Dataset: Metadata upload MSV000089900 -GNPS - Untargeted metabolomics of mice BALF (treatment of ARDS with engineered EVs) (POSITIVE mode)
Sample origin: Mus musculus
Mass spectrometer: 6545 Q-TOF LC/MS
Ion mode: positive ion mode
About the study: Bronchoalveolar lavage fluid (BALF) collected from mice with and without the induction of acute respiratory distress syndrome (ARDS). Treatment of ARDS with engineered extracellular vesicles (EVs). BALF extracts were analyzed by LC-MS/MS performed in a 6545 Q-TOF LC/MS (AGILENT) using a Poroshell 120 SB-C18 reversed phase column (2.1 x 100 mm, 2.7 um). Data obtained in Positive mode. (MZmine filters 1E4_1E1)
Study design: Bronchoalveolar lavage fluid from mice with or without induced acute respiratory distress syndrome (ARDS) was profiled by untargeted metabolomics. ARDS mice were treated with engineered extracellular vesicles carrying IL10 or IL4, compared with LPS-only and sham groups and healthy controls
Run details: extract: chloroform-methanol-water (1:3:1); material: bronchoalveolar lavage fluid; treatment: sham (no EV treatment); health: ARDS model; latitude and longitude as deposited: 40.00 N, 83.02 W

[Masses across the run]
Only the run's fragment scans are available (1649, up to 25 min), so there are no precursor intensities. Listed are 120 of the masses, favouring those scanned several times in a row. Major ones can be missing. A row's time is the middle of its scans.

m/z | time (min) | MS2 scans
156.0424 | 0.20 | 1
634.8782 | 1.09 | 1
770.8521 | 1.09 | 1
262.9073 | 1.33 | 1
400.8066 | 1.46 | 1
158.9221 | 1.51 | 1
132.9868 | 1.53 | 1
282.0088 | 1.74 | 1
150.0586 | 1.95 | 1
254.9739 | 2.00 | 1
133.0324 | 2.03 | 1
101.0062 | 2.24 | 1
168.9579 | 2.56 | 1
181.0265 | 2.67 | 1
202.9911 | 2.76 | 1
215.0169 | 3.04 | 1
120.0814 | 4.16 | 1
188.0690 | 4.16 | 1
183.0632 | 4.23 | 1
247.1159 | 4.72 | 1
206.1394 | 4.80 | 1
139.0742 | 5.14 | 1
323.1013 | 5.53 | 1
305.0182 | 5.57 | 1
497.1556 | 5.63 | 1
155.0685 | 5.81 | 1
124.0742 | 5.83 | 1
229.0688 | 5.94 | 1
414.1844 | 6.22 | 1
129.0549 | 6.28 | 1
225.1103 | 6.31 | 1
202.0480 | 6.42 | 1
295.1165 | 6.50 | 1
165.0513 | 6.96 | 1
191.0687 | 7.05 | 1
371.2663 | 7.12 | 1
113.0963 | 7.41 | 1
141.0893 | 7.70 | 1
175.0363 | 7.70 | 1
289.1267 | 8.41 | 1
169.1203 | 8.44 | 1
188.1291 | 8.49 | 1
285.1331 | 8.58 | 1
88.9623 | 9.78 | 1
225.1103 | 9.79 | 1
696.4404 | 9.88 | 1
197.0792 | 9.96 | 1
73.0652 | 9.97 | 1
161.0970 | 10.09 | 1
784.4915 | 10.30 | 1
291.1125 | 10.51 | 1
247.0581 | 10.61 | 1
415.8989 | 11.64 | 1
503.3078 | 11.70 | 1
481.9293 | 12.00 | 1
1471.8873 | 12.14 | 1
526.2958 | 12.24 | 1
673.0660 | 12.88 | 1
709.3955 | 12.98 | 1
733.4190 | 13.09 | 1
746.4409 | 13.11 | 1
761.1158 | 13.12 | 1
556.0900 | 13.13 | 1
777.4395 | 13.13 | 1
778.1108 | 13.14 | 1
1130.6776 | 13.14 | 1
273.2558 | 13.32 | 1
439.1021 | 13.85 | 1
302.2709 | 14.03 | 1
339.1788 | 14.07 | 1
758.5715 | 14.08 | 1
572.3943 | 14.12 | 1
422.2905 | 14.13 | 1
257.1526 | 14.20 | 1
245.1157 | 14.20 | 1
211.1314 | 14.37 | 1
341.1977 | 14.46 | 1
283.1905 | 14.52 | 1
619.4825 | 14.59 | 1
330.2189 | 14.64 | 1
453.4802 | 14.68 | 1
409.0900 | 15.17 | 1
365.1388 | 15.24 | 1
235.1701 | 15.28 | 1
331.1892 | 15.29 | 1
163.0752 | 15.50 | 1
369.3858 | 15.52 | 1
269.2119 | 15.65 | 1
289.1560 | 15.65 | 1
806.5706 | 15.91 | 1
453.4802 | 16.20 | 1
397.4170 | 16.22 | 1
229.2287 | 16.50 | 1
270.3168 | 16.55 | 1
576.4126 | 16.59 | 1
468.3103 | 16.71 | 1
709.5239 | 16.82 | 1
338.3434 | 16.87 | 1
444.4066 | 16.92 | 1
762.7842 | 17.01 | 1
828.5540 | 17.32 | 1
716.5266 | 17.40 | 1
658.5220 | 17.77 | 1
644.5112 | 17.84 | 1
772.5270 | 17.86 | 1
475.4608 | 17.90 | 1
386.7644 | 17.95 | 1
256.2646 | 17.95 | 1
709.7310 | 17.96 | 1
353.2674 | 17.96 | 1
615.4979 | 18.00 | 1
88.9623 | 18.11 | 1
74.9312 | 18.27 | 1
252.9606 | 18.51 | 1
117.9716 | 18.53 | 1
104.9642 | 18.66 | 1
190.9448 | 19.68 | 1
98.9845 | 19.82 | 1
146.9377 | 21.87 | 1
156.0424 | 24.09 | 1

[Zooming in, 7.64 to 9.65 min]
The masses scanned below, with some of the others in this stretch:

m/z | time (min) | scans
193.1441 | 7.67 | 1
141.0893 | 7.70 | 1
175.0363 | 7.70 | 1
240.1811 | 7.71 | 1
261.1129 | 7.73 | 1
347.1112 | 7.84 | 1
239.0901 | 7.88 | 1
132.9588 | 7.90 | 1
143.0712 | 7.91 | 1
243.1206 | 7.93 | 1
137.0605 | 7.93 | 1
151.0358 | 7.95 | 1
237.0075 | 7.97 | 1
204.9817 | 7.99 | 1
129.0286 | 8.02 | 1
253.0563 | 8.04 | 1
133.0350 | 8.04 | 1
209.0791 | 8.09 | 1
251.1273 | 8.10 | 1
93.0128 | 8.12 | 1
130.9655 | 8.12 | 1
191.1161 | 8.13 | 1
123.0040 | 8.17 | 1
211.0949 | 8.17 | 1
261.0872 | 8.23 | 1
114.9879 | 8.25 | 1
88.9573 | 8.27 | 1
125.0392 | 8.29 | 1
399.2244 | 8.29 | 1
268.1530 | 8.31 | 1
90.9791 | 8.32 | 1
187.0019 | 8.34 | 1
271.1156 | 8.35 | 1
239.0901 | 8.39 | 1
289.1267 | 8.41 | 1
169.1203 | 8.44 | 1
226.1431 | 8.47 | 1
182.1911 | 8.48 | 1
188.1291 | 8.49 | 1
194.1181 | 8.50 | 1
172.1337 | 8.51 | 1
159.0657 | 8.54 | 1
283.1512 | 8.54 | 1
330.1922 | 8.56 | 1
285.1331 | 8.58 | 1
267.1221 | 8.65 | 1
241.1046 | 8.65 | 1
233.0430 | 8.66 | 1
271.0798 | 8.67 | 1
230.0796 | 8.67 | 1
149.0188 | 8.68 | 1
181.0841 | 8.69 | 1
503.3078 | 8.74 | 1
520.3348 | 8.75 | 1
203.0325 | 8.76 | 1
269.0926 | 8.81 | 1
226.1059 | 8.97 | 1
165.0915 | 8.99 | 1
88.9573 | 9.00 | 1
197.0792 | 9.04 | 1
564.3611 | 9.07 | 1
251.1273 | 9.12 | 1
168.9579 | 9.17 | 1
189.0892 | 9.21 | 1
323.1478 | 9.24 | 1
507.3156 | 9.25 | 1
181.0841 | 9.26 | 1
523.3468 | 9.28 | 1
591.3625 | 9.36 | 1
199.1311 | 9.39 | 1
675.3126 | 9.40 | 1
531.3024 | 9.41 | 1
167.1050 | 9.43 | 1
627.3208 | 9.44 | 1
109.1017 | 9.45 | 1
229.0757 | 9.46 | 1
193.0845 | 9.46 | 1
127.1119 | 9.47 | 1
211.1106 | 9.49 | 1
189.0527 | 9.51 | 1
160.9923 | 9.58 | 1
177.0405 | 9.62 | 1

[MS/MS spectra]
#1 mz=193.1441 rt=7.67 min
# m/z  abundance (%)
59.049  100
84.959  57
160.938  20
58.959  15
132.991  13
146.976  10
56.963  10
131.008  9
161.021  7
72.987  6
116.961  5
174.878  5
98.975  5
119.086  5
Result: Best ion formula, uncertain: C9H21O4+. Much of the strong signal is not assigned to this ion.

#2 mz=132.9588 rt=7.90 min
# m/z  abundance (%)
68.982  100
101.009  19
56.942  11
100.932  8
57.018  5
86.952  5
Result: Likely inorganic or metal-containing ion. Confidence 0.80.

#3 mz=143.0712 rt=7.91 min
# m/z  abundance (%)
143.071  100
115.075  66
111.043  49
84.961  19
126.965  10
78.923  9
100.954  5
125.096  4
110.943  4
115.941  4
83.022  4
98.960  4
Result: Best ion formula, uncertain: C7H11O3+.

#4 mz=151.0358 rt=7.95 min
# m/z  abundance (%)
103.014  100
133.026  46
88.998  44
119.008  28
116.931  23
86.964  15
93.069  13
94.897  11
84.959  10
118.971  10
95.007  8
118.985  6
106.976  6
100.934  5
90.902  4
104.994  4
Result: Precursor loses H2O to 133.026. No formula scored well. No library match.

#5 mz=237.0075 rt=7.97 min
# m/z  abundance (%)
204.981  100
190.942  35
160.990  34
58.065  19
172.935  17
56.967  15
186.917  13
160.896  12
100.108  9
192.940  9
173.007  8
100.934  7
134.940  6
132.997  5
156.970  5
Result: Likely inorganic or metal-containing ion. Confidence 0.65.

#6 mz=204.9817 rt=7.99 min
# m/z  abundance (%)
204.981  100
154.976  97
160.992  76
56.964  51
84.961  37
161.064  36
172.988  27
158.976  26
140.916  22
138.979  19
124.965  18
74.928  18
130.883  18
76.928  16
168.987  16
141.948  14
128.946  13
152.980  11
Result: Likely inorganic or metal-containing ion. Confidence 0.65.

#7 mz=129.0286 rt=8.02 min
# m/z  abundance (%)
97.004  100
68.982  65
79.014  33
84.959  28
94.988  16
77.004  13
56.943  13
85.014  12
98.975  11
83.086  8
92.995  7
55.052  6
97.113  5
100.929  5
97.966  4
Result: Likely inorganic or metal-containing ion. A better scan would help confirm this. Confidence 0.78.

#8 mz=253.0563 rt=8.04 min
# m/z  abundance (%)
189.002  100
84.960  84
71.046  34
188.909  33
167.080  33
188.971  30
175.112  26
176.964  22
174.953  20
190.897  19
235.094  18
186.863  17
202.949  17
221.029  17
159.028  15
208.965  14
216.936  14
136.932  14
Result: Likely inorganic or metal-containing ion. Confidence 0.65.

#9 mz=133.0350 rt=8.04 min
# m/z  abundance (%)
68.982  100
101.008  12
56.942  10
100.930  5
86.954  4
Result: Reads as magnesium adduct ion (MgC3H9O4+). Confidence 0.74.

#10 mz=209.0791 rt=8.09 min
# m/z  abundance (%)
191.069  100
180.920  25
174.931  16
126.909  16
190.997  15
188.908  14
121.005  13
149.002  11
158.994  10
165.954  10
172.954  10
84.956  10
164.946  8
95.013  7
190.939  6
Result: Precursor loses H2O to 191.069. No formula scored well. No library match.

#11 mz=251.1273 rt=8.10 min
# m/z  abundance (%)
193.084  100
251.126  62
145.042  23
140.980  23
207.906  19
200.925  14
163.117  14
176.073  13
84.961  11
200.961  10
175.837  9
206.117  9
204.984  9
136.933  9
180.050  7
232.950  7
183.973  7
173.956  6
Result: Best ion formula, uncertain: C12H20NaO4+. A better scan would help confirm this.

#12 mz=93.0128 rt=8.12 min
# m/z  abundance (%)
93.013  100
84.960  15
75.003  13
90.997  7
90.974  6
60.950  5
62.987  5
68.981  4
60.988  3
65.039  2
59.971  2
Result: Precursor loses H2O to 75.003. No formula scored well. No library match.

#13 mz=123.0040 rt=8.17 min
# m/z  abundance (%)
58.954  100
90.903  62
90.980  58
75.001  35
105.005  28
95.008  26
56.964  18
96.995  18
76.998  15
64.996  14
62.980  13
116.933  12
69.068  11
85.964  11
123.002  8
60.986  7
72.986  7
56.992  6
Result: Precursor loses CO to 95.008, CH2O2 to 76.998, CH4S to 75.001. No formula scored well. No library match.

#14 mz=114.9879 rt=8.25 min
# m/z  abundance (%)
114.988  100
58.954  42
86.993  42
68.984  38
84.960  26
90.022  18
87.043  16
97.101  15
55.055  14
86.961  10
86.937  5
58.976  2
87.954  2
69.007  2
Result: Likely inorganic or metal-containing ion. Confidence 0.80.

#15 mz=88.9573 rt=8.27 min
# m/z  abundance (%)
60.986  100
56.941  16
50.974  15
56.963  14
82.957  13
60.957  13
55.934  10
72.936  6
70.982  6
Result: Likely inorganic or metal-containing ion. Confidence 0.80.

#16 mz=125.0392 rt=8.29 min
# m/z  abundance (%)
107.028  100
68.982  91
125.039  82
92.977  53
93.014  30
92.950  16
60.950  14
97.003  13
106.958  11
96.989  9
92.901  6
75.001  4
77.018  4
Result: Reads as aluminium adduct ion (AlC2H10O4+). Confidence 0.79.

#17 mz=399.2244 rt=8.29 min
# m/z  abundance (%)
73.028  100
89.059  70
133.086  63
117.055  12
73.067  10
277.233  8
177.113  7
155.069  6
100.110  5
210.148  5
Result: C17H35O10+; most likely C17H34O10 as [M+H]+. No structure assigned. Confidence 0.88.
Fragment ions: 73.028 = C3H5O2+ | 89.059 = C4H9O2+ | 117.055 = C5H9O3+ | 133.086 = C6H13O3+ | 177.113 = C8H17O4+
Ranked candidates for C17H34O10 [M+H]+: O=COCCOCCOCCOCCOCCOCCOCCOCCO (in silico) 0.17 | O=C(O)CCOCCOCCOCCOCCOCCOCCOCCO 0.15 | other 0.68

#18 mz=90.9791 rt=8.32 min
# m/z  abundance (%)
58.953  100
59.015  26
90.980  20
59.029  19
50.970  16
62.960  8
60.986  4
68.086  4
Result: Likely inorganic or metal-containing ion. Confidence 0.80.

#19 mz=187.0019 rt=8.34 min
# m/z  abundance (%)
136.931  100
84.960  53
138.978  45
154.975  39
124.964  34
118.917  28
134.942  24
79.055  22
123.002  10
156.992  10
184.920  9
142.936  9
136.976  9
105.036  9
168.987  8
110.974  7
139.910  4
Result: Likely inorganic or metal-containing ion. Confidence 0.80.

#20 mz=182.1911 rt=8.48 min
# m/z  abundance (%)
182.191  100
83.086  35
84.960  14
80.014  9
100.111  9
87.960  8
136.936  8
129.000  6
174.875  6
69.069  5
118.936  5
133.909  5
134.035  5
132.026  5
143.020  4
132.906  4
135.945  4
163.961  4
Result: Composition C12H24N+; not identified further.

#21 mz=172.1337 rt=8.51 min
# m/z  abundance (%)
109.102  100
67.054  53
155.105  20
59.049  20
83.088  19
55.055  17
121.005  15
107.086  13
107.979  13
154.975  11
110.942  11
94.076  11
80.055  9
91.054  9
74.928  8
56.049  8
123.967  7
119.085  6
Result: Composition C9H18NO2+; not identified further. Confidence 1.00.
Fragment ions: 55.055 = C4H7+ (C5H11NO2 lost) | 59.049 = C3H7O+ (C6H11NO lost) | 67.054 = C5H7+ (C4H11NO2 lost) | 91.054 = C7H7+ | 107.086 = C8H11+ | 109.102 = C8H13+ (CH5NO2 lost) | 119.085 = C9H11+ (2 H2O + NH3 lost)

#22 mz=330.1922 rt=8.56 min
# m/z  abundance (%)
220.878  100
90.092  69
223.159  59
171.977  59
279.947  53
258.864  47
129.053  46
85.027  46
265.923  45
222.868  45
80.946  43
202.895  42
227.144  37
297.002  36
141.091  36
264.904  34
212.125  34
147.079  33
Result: Best ion formula, uncertain: C16H28NO6+. Much of the strong signal is not assigned to this ion.

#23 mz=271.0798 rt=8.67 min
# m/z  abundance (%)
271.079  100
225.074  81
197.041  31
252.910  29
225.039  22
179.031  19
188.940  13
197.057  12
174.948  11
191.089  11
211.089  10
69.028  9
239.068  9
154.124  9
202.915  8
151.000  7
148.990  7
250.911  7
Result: Best ion formula, uncertain: C10H16NaO7+.

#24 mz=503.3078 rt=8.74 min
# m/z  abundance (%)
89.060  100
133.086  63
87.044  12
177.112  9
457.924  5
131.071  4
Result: Neutral formula C22H46O12 ([M+H]+); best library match undecaethylene glycol, SMILES OCCOCCOCCOCCOCCOCCOCCOCCOCCOCCOCCO.
Fragment ions: 87.044 = C4H7O2+ | 89.060 = C4H9O2+ from *CCOCCO | 131.071 = C6H11O3+ | 133.086 = C6H13O3+ from *CCOCCOCCO | 177.112 = C8H17O4+ from *CCOCCOCCOCCO

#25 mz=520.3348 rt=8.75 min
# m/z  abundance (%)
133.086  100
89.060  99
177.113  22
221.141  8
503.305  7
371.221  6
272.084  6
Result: Comes out with scan 24, and together they fit one molecule, C22H46O12, as [M+H]+ there and [M+NH4]+ here. C22H46O12, [M+NH4]+: undecaethylene glycol or an isomer (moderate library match). OCCOCCOCCOCCOCCOCCOCCOCCOCCOCCOCCO.
Fragment ions: 89.060 = C4H9O2+ | 133.086 = C6H13O3+ | 177.113 = C8H17O4+

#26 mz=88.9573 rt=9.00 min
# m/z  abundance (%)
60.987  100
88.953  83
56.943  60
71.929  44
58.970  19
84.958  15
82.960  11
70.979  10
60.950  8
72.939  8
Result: Likely inorganic or metal-containing ion. Confidence 0.80.

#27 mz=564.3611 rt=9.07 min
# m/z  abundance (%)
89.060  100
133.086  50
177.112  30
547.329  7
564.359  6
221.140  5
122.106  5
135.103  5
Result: Formula C24H50O13, ion [M+NH4]+. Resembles dodecaethylene glycol (OCCOCCOCCOCCOCCOCCOCCOCCOCCOCCOCCOCCO) but not peak for peak; possibly an isomer.
Fragment ions: 89.060 = C4H9O2+ | 133.086 = C6H13O3+ | 177.112 = C8H17O4+ | 221.140 = C10H21O5+ | 564.359 = C24H54NO13+ precursor

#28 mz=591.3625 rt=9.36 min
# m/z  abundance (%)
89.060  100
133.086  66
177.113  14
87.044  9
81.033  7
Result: [M+H]+ of C26H54O14. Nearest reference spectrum HO-PEG13-OH, OCCOCCOCCOCCOCCOCCOCCOCCOCCOCCOCCOCCOCCO; the fit is partial, so an isomer is as likely.
Fragment ions: 87.044 = C4H7O2+ | 89.060 = C4H9O2+ | 133.086 = C6H13O3+ | 177.113 = C8H17O4+

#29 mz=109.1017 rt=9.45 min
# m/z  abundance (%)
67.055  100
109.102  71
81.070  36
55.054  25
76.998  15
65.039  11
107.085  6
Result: Composition C8H13+; not identified further. Confidence 1.00.
Fragment ions: 55.054 = C4H7+ (C4H6 lost) | 65.039 = C5H5+ (C3H8 lost) | 67.055 = C5H7+ (C3H6 lost) | 81.070 = C6H9+ (C2H4 lost) | 109.102 = C8H13+ precursor

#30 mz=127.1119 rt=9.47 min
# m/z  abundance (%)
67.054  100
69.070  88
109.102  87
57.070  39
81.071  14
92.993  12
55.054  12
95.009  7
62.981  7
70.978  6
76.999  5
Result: C8H15O+; most likely C8H14O as [M+H]+. No structure assigned. Confidence 0.80.
Fragment ions: 55.054 = C4H7+ (C4H8O lost) | 57.070 = C4H9+ (C4H6O lost) | 67.054 = C5H7+ (C3H8O lost) | 69.070 = C5H9+ (C3H6O lost) | 81.071 = C6H9+ (C2H6O lost) | 109.102 = C8H13+ (H2O lost)
Ranked candidates for C8H14O [M+H]+: sulcatone, CC(=O)CCC=C(C)C 0.22 | 5-Octen-2-one, CCC=CCCC(C)=O 0.07 | 3,3-dimethylcyclohexan-1-one, CC1(C)CCCC(=O)C1 0.04 | 5-Methyl-5-hepten-2-one, CC=C(C)CCC(C)=O 0.03 | other 0.64

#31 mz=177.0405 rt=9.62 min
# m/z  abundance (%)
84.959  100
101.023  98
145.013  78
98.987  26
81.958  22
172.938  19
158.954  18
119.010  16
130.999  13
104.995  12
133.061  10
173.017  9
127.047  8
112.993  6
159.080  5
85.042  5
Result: C6H9O6+; most likely C6H8O6 as [M+H]+. No structure assigned. Much of the strong signal is not assigned to this ion.

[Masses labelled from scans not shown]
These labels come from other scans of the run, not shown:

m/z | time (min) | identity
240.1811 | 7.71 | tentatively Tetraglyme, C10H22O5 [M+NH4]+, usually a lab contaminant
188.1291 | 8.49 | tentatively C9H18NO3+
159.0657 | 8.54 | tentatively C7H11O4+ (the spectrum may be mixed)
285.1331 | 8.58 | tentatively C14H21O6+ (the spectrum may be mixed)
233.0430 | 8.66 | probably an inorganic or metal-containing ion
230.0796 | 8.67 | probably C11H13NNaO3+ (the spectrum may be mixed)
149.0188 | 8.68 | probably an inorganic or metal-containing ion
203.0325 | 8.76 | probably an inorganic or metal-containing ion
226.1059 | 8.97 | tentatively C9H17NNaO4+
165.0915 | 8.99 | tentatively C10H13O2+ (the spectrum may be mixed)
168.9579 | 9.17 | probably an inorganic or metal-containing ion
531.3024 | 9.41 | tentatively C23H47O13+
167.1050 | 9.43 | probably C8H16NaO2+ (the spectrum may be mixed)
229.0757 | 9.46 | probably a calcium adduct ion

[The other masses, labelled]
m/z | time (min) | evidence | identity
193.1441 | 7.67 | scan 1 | tentatively C9H21O4+ (the spectrum may be mixed)
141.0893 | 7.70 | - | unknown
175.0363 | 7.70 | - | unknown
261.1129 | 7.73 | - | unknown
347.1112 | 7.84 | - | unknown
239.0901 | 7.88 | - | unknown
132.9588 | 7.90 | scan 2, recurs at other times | probably an inorganic or metal-containing ion (perhaps background, or a peak's tail)
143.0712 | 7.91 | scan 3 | tentatively C7H11O3+
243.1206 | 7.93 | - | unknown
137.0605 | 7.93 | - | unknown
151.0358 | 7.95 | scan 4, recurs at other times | unknown (perhaps background, or a peak's tail)
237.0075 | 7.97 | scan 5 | probably an inorganic or metal-containing ion
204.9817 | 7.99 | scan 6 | probably an inorganic or metal-containing ion
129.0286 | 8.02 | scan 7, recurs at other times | probably an inorganic or metal-containing ion (perhaps background, or a peak's tail)
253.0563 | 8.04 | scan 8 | probably an inorganic or metal-containing ion
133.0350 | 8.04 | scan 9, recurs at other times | probably a magnesium adduct ion (perhaps background, or a peak's tail)
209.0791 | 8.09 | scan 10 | unknown
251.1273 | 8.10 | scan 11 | tentatively C12H20NaO4+
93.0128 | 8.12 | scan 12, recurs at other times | unknown (perhaps background, or a peak's tail)
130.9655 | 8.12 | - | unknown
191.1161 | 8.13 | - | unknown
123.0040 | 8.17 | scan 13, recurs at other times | unknown (perhaps background, or a peak's tail)
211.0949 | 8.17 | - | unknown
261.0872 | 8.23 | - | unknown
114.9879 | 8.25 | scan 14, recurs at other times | probably an inorganic or metal-containing ion (perhaps background, or a peak's tail)
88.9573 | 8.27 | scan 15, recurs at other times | probably an inorganic or metal-containing ion (perhaps background, or a peak's tail)
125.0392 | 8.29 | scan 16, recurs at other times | probably an aluminium adduct ion (perhaps background, or a peak's tail)
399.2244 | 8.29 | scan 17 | probably C17H34O10 [M+H]+
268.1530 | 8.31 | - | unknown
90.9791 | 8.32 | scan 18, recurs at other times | probably an inorganic or metal-containing ion (perhaps background, or a peak's tail)
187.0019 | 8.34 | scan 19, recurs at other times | probably an inorganic or metal-containing ion (perhaps background, or a peak's tail)
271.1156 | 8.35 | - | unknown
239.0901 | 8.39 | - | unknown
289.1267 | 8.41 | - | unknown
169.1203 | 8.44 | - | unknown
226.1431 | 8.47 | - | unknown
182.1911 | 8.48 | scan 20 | probably C12H24N+
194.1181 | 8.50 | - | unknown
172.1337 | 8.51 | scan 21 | C9H18NO2+
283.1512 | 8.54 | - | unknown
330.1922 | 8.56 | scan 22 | tentatively C16H28NO6+ (the spectrum may be mixed)
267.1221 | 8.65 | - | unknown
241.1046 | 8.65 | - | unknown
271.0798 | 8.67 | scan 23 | tentatively C10H16NaO7+
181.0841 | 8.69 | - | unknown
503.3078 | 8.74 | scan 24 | putatively undecaethylene glycol, C22H46O12 [M+H]+, usually a lab contaminant
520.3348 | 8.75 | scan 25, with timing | probably [M+NH4]+ of the molecule that gives 503.3078 (putatively undecaethylene glycol), usually a lab contaminant
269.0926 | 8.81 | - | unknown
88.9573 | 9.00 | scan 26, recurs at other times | probably an inorganic or metal-containing ion (perhaps background, or a peak's tail)
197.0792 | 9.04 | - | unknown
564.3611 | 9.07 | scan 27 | tentatively dodecaethylene glycol or an isomer, C24H50O13 [M+NH4]+, usually a lab contaminant
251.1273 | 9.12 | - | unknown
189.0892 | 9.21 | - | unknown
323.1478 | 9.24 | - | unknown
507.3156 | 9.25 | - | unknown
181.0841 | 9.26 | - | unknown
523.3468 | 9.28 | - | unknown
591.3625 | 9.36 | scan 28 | tentatively HO-PEG13-OH or an isomer, C26H54O14 [M+H]+, usually a lab contaminant
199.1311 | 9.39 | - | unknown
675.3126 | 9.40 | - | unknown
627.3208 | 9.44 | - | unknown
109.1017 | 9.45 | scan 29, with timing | probably [M+H-H2O]+ of the molecule that gives 127.1119 (C8H14O)
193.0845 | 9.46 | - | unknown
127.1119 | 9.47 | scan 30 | probably C8H14O [M+H]+
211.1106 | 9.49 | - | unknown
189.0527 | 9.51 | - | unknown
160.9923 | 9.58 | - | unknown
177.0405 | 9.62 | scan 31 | probably C6H8O6 [M+H]+ (the spectrum may be mixed)

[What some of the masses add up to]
- At 8.74 min, 2 masses probably come from one molecule, putatively undecaethylene glycol (C22H46O12), usually a lab contaminant: 503.3078 [M+H]+ and 520.3348 [M+NH4]+.
- At 9.47 min, 2 masses probably come from one molecule, C8H14O: 127.1119 [M+H]+ and 109.1017 [M+H-H2O]+.